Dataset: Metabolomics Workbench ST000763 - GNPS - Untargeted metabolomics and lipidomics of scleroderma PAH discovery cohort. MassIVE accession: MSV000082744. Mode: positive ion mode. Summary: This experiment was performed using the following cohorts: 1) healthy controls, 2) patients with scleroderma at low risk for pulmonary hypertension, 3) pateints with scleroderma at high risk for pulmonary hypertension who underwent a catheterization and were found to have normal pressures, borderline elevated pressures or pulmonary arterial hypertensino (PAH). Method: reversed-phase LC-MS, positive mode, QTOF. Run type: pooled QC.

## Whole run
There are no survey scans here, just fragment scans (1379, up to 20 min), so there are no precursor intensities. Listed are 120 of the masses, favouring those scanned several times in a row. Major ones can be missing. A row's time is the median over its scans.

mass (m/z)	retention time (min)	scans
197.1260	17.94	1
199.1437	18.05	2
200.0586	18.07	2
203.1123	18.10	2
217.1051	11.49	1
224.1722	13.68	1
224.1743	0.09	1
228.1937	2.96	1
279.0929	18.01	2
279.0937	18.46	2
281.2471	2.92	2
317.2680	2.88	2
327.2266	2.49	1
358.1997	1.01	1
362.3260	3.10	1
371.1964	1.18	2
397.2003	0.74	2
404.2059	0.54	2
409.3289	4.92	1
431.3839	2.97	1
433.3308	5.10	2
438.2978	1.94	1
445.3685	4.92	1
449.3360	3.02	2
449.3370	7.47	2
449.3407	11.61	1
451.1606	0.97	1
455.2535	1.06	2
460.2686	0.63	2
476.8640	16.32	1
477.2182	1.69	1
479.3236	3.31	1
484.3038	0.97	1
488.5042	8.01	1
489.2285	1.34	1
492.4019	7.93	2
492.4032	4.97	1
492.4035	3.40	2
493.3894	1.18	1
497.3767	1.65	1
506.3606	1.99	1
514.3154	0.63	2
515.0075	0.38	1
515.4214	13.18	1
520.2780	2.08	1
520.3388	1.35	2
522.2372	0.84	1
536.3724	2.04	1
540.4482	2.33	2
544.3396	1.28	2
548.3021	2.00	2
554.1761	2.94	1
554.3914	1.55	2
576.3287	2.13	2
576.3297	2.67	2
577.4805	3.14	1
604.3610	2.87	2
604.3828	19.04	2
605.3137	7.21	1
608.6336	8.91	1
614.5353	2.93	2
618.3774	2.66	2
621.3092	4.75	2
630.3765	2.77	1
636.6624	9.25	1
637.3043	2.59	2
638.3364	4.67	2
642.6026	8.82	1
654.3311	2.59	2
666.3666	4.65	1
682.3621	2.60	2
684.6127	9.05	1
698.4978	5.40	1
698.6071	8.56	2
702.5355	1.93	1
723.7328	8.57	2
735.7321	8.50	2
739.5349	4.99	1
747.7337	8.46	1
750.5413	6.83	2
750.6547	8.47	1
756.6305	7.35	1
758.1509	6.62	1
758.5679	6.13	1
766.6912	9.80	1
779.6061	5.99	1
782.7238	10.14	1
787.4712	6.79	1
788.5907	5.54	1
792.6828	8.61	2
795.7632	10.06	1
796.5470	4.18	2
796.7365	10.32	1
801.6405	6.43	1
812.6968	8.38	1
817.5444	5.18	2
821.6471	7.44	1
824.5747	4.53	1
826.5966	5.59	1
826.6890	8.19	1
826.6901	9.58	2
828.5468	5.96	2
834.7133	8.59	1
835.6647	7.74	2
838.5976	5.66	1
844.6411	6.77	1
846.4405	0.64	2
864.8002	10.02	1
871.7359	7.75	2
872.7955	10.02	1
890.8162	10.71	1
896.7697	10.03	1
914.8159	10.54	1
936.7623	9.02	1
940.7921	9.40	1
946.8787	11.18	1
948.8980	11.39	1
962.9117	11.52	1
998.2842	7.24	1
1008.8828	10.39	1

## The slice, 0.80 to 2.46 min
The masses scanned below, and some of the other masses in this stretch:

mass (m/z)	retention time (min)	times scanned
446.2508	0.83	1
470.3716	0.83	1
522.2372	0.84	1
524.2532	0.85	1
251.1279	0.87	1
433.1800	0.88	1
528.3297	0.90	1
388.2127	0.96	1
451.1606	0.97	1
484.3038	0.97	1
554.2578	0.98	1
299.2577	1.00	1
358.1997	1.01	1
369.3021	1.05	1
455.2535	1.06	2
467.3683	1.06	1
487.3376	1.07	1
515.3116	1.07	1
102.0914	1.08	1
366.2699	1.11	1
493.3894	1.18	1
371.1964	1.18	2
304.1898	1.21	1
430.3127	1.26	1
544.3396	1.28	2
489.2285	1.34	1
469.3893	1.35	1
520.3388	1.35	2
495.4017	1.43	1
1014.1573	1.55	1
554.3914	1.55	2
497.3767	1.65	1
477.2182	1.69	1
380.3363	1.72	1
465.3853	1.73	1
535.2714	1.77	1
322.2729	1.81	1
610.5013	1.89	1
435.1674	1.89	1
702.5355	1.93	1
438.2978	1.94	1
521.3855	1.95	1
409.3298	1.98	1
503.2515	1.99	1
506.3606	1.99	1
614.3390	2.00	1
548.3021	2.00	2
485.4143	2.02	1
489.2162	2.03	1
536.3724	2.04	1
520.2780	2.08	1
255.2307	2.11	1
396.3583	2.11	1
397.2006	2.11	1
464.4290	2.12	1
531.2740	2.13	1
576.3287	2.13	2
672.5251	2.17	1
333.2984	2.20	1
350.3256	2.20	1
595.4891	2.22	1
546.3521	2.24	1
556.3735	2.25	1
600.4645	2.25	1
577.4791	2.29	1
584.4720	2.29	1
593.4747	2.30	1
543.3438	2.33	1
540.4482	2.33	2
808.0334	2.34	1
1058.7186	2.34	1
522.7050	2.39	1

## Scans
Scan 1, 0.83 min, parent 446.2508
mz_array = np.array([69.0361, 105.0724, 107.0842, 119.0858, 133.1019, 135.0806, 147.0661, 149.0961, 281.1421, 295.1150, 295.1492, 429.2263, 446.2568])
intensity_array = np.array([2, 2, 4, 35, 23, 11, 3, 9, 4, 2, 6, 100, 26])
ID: Neutral losses: NH3 to 429.2263. Low-mass fragments fit 133.1019 C10H13+, 119.0858 C9H11+. Candidate ion formulas, none certain: C20H36N3O8+, score 0.36; C26H34F2NO3+, score 0.15. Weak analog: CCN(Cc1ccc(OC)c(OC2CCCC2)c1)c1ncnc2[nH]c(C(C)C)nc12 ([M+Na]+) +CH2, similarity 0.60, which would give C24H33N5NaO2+.

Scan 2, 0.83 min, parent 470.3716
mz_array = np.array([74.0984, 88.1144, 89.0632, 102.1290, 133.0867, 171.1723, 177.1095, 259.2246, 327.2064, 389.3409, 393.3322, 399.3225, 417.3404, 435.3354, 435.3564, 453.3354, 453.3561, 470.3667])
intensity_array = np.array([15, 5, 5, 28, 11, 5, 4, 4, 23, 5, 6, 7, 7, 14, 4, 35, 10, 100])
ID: Tentative composition C23H52NO8+. This scan alone may not settle the call.

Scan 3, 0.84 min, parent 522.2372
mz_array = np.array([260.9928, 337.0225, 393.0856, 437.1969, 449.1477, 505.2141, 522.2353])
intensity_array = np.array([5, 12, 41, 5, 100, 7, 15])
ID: Unassigned.

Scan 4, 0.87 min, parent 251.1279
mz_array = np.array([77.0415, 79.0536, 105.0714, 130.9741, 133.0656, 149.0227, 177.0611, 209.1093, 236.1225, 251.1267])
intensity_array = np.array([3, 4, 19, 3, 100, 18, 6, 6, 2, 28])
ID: C14H19O4+; most likely C14H18O4 as [M+H]+. No structure assigned. This scan alone may not settle the call. (p = 0.72).
Structure candidates for C14H18O4 [M+H]+, most likely first: 2-methylpropanoyloxymethyl 4-ethylbenzoate, CCc1ccc(C(=O)OCOC(=O)C(C)C)cc1 0.11; other 0.89
Peaks: 251.1267 C14H19O4+ precursor; 149.0227 C8H5O3+; 133.0656 C9H9O+

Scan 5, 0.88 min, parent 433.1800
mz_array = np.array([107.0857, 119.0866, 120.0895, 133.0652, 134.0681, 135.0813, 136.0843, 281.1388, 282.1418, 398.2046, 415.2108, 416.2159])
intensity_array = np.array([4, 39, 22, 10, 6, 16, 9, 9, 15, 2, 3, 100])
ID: Low-mass fragments fit 135.0813 C9H11O+, 119.0866 C9H11+.

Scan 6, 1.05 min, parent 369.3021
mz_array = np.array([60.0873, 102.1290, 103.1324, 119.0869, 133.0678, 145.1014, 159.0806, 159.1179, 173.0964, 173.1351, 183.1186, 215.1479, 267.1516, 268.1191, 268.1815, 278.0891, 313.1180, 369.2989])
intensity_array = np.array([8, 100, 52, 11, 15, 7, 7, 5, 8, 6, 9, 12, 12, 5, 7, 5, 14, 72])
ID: Low-mass fragments fit 145.1014 C11H13+, 102.1290 C6H16N+.

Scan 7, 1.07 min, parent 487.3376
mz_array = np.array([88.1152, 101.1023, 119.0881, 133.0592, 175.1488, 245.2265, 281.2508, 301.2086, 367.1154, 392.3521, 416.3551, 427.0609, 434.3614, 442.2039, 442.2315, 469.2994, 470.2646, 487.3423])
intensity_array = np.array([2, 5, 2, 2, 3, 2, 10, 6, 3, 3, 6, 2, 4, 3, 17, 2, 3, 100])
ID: Tentative composition C28H48NaO5+. This ion alone may not settle the call.

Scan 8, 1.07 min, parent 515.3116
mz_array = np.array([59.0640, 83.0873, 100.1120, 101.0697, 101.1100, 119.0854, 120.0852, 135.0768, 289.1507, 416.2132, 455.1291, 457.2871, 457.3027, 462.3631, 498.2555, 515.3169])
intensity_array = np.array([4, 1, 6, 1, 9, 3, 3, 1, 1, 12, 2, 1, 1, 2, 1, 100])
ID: Low-mass fragments fit 119.0854 C9H11+, 100.1120 C6H14N+.

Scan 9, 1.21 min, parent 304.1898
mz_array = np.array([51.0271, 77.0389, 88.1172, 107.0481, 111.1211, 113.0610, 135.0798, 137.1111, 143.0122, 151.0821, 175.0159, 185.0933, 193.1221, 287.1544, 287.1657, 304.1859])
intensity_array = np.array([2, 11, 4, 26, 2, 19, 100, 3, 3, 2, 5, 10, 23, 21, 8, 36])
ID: C18H26NO3+; most likely C18H22O3 as [M+NH4]+. No structure assigned. (p = 0.91).
Structure candidates for C18H22O3 [M+NH4]+, most likely first: 4-[2-[4-(2-hydroxypropoxy)phenyl]propan-2-yl]phenol, CC(O)COc1ccc(C(C)(C)c2ccc(O)cc2)cc1 0.46; 4-[2-[4-(3-hydroxypropoxy)phenyl]propan-2-yl]phenol, CC(C)(c1ccc(O)cc1)c1ccc(OCCCO)cc1 0.03; other 0.51
Peaks: 287.1657 C18H23O3+ (NH3 lost); 193.1221 C12H17O2+; 135.0798 C9H11O+; 113.0610 C6H9O2+; 77.0389 C6H5+

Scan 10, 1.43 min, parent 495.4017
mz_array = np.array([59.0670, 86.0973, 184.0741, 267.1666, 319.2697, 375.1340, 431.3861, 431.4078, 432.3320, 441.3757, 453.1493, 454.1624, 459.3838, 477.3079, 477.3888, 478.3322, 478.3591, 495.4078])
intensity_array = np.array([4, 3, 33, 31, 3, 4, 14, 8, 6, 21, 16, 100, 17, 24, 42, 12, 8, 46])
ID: Neutral losses: 2 H2O to 459.3838, CH2O2 + H2O to 431.3861.

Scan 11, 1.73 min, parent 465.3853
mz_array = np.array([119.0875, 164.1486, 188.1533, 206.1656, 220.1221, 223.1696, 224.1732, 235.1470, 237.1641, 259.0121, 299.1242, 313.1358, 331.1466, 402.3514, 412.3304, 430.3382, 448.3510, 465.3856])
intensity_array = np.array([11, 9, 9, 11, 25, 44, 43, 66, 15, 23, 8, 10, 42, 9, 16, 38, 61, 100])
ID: No annotation.

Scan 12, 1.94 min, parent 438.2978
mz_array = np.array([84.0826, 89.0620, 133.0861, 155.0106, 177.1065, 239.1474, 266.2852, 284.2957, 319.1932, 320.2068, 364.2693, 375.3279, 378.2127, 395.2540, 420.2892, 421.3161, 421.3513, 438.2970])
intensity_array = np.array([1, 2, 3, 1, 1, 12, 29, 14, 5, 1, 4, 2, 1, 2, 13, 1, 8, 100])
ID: [M+H]+ of C21H44NO6P. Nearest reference: LPE O-16:1; the fit is partial.
Peaks: 438.2970 C21H45NO6P+ precursor; 420.2892 C21H43NO5P+ (H2O lost); 284.2957 C18H38NO+; 266.2852 C18H36N+; 155.0106 C3H8O5P+

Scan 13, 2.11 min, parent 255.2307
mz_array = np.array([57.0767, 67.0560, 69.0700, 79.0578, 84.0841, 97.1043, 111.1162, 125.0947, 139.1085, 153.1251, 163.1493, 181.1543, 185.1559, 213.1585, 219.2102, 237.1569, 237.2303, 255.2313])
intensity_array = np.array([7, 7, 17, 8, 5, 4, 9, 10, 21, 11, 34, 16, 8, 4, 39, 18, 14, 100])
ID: Composition C16H31O2+; not identified further.

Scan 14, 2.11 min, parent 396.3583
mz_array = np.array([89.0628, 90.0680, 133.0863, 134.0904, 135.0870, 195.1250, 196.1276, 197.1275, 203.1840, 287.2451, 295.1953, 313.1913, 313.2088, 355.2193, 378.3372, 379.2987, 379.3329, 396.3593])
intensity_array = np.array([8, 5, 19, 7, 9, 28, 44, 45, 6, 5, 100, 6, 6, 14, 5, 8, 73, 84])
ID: Tentative composition C21H48NO5+. What was isolated is the M+2 isotope of that ion.

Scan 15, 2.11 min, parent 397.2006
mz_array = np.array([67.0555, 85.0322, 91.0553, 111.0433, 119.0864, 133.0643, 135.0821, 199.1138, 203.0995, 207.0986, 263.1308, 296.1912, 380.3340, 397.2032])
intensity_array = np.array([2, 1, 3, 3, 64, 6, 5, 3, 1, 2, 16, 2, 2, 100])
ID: Composition C24H29O5+; not identified further. This scan alone may not settle the call. (p = 0.94).
Structure candidates for C24H30O6 [M+H-H2O]+, most likely first: Dimethyldibenzylidene sorbitol, Cc1ccc(C2OC3COC(c4ccc(C)c(C)c4)OC3C(C(O)CO)O2)cc1C 0.17; Cc1ccc(C)c(C2OC3COC(c4cc(C)ccc4C)OC3C(C(O)CO)O2)c1 0.06; other 0.77
Peaks: 397.2032 C24H29O5+ precursor; 133.0643 C9H9O+; 119.0864 C9H11+; 91.0553 C7H7+

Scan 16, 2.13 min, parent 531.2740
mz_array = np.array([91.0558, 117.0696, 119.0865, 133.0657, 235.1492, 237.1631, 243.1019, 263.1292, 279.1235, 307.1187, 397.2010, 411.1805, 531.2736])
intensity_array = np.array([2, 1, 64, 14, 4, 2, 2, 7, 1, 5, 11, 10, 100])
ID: Tentative composition C33H39O6+. This ion alone may not settle the call. (p = 0.86).
Peaks: 531.2736 C33H39O6+ precursor; 411.1805 C24H27O6+; 397.2010 C24H29O5+; 307.1187 C16H19O6+; 263.1292 C15H19O4+; 235.1492 C18H19+; 133.0657 C9H9O+; 119.0865 C9H11+

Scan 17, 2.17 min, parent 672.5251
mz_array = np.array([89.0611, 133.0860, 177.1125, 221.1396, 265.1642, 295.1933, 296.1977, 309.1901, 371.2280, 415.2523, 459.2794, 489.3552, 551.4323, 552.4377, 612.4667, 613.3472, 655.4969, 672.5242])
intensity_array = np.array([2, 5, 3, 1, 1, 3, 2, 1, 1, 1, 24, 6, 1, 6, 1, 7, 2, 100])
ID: C34H74NO11+; most likely C34H70O11 as [M+NH4]+. No structure assigned. (p = 0.86).
Structure candidates for C34H70O11 [M+NH4]+, most likely first: CCCCCCCCCCCCCCOCCOCCOCCOCCOCCOCCOCCOCCOCCOCCO 0.35; CCCCCCCCCCCCC(C)OCCOCCOCCOCCOCCOCCOCCOCCOCCOCCO (in silico) 0.05; other 0.60
Peaks: 672.5242 C34H74NO11+ precursor; 655.4969 C34H71O11+ (NH3 lost); 612.4667 C31H66NO10+ (C3H8O lost); 552.4377 C33H60O6+•; 459.2794 C20H43O11+; 415.2523 C18H39O10+; 295.1933 C20H25NO+•; 221.1396 C10H21O5+; 177.1125 C8H17O4+; 133.0860 C6H13O3+

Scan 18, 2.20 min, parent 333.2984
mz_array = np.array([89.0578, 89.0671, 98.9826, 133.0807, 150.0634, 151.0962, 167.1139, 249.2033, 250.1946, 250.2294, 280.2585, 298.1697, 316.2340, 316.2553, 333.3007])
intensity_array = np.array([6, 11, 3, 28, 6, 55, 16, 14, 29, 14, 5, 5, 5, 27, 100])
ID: Composition C19H41O4+; not identified further. This scan alone may not settle the call.

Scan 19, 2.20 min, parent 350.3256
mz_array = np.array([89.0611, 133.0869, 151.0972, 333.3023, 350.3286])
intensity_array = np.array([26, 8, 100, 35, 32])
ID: Tentatively 2-[2-(2-tridecoxyethoxy)ethoxy]ethanol, CCCCCCCCCCCCCOCCOCCOCCO or a related isomer (C19H40O4, [M+NH4]+). (p = 0.51). Class: Organooxygen compounds.
Peaks: 350.3286 C19H44NO4+ precursor; 333.3023 C19H41O4+ (NH3 lost); 151.0972 C6H15O4+

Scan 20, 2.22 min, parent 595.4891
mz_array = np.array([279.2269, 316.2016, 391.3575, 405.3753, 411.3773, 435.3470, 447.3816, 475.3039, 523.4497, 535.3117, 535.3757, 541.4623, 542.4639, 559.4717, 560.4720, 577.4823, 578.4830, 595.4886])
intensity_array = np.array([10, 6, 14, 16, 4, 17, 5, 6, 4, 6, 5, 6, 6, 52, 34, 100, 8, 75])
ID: C36H67O6+; most likely C36H66O6 as [M+H]+. No structure assigned. (p = 0.86).
Peaks: 595.4886 C36H67O6+ precursor; 577.4823 C36H65O5+ (H2O lost); 559.4717 C36H63O4+ (2 H2O lost); 541.4623 C36H61O3+ (3 H2O lost); 523.4497 C36H59O2+; 447.3816 C29H51O3+; 435.3470 C27H47O4+; 405.3753 C27H49O2+; 391.3575 C26H47O2+

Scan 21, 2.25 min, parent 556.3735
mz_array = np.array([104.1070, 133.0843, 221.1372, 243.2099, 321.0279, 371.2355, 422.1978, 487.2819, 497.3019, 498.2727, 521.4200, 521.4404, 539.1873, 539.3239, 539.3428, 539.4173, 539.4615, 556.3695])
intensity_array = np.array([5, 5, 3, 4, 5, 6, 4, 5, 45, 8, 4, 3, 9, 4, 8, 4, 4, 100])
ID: Tentative composition C28H56NNaO6P+. (p = 0.56).
Structure candidates for C28H56NO6P [M+Na]+, most likely first: CCCCCCCCCCCCCCCCCCC1(COP(=O)([O-])OCC[N+](C)(C)C)CCC(=O)O1 0.34; other 0.66
Peaks: 556.3695 C28H56NNaO6P+ precursor; 497.3019 C25H47NaO6P+ (C3H9N lost); 104.1070 C5H14NO+

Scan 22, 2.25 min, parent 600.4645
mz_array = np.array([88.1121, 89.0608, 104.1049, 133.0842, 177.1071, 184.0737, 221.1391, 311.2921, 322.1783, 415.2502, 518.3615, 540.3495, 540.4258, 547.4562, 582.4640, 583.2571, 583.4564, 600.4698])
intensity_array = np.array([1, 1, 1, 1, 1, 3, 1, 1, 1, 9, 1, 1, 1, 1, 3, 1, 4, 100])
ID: Low-mass fragments fit 89.0608 C4H9O2+, 88.1121 C5H14N+.

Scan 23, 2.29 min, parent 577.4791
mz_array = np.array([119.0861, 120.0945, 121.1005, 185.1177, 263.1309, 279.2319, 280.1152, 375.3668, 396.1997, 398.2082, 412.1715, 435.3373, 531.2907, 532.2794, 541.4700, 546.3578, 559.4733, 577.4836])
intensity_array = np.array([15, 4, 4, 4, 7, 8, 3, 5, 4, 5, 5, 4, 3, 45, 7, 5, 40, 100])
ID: Elutes with scan 20, and the two masses fit one molecule, C36H66O6, as [M+H]+ there and [M+H-H2O]+ here. So this ion is probably C36H65O5+.

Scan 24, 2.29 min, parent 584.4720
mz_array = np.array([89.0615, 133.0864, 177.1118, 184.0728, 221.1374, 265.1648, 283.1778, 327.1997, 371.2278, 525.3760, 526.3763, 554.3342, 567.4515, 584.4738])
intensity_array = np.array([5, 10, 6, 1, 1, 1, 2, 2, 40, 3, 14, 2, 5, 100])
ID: Tentatively CCCCCCCCCCCCCCOCCOCCOCCOCCOCCOCCOCCOCCO or a related isomer (C30H62O9, [M+NH4]+). (p = 0.51). Class: Organooxygen compounds.
Structure candidates for C30H62O9 [M+NH4]+, most likely first: CCCCCCCCCCCCCCOCCOCCOCCOCCOCCOCCOCCOCCO 0.39; CCCCCCCCCCCCC(C)OCCOCCOCCOCCOCCOCCOCCOCCO (in silico) 0.05; other 0.56
Peaks: 584.4738 C30H66NO9+ precursor; 567.4515 C30H63O9+ (NH3 lost); 371.2278 C16H35O9+; 177.1118 C8H17O4+; 133.0864 C6H13O3+

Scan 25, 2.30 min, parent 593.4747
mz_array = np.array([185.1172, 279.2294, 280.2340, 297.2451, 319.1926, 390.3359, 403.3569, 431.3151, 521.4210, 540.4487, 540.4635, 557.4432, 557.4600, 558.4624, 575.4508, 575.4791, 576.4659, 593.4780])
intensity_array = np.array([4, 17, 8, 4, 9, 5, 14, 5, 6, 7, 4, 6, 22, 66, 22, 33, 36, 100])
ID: Composition C36H65O6+; not identified further. This scan alone may not settle the call.

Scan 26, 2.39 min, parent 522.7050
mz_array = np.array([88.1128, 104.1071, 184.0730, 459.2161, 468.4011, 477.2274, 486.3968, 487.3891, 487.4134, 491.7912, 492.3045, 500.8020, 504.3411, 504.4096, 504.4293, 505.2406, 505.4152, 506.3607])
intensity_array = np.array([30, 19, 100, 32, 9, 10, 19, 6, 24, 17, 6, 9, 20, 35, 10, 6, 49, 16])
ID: Low-mass fragments fit 104.1071 C5H14NO+, 88.1128 C5H14N+.

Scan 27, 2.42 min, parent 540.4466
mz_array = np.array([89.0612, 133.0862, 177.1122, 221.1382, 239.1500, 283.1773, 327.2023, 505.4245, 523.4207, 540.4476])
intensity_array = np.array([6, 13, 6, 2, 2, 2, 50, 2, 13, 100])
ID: C28H62NO8+; most likely C28H58O8 as [M+NH4]+. No structure assigned. (p = 0.87).
Structure candidates for C28H58O8 [M+NH4]+, most likely first: CCCCCCCCCCCCCCOCCOCCOCCOCCOCCOCCOCCO 0.26; CCCCCCCCCCCCC(C)OCCOCCOCCOCCOCCOCCOCCO (in silico) 0.06; other 0.68
Peaks: 540.4476 C28H62NO8+ precursor; 523.4207 C28H59O8+ (NH3 lost); 327.2023 C14H31O8+

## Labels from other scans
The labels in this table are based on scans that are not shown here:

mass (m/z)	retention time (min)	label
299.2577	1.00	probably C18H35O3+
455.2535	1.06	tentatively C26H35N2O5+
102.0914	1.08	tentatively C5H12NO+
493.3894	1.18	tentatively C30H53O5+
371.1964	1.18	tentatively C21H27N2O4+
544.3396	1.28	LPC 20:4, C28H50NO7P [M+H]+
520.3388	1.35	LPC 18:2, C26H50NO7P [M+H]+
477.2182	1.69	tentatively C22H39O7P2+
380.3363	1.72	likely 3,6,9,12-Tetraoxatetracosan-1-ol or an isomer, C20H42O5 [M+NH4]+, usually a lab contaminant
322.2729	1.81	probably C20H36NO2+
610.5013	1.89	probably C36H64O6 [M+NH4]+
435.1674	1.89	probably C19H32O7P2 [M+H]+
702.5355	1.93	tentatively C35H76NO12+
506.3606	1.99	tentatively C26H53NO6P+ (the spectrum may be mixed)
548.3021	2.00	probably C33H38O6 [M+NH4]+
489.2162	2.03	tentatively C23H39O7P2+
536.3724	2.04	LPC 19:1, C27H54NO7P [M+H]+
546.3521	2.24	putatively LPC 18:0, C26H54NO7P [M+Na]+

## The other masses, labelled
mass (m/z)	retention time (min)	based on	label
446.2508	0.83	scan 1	unlabelled
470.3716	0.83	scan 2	tentatively C23H52NO8+
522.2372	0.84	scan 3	unlabelled
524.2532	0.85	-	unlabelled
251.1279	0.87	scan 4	probably C14H18O4 [M+H]+
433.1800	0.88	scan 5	unlabelled
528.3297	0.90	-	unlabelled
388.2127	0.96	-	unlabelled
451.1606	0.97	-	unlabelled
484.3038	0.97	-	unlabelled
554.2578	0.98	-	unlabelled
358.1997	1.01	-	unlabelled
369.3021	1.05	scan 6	unlabelled
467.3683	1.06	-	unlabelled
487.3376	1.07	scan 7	tentatively C28H48NaO5+
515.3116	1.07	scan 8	unlabelled
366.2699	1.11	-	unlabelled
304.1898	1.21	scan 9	probably C18H22O3 [M+NH4]+
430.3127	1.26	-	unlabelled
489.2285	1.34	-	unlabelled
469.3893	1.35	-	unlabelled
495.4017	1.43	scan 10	unlabelled
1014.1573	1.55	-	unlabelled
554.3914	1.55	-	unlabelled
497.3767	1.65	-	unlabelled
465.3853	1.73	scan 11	unlabelled
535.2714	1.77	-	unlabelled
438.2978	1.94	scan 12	tentatively LPE O-16:1 or an isomer, C21H44NO6P [M+H]+
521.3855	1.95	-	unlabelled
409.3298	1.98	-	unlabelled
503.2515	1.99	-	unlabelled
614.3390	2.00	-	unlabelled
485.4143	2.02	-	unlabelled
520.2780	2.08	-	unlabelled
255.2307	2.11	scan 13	probably C16H31O2+
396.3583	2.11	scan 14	perhaps an isotope peak of C21H48NO5+
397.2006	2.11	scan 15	probably C24H29O5+
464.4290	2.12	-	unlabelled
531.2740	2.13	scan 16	tentatively C33H39O6+
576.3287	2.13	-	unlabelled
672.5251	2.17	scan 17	probably C34H70O11 [M+NH4]+
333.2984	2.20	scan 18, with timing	probably [M+H]+ of the molecule that gives 350.3256 (tentatively 2-[2-(2-tridecoxyethoxy)ethoxy]ethanol or an isomer), usually a lab contaminant
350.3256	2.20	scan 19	tentatively 2-[2-(2-tridecoxyethoxy)ethoxy]ethanol or an isomer, C19H40O4 [M+NH4]+, usually a lab contaminant
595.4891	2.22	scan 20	probably C36H66O6 [M+H]+
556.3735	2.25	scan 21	tentatively C28H56NNaO6P+
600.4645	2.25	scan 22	unlabelled
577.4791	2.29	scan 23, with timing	probably [M+H-H2O]+ of the molecule that gives 595.4891 (C36H66O6)
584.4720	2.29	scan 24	tentatively CCCCCCCCCCCCCCOCCOCCOCCOCCOCCOCCOCCOCCO or an isomer, C30H62O9 [M+NH4]+, usually a lab contaminant
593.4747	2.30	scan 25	probably C36H65O6+
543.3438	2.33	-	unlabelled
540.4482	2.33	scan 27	probably C28H58O8 [M+NH4]+, in a PEG-type series, so probably a contaminant
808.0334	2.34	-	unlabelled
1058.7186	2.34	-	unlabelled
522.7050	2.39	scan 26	unlabelled

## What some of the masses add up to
- At 2.20 min, 2 masses probably come from one molecule, tentatively 2-[2-(2-tridecoxyethoxy)ethoxy]ethanol or an isomer (C19H40O4), usually a lab contaminant: 350.3256 [M+NH4]+ and 333.2984 [M+H]+.
- At 2.22 min, 2 masses probably come from one molecule, C36H66O6: 595.4891 [M+H]+ and 577.4791 [M+H-H2O]+.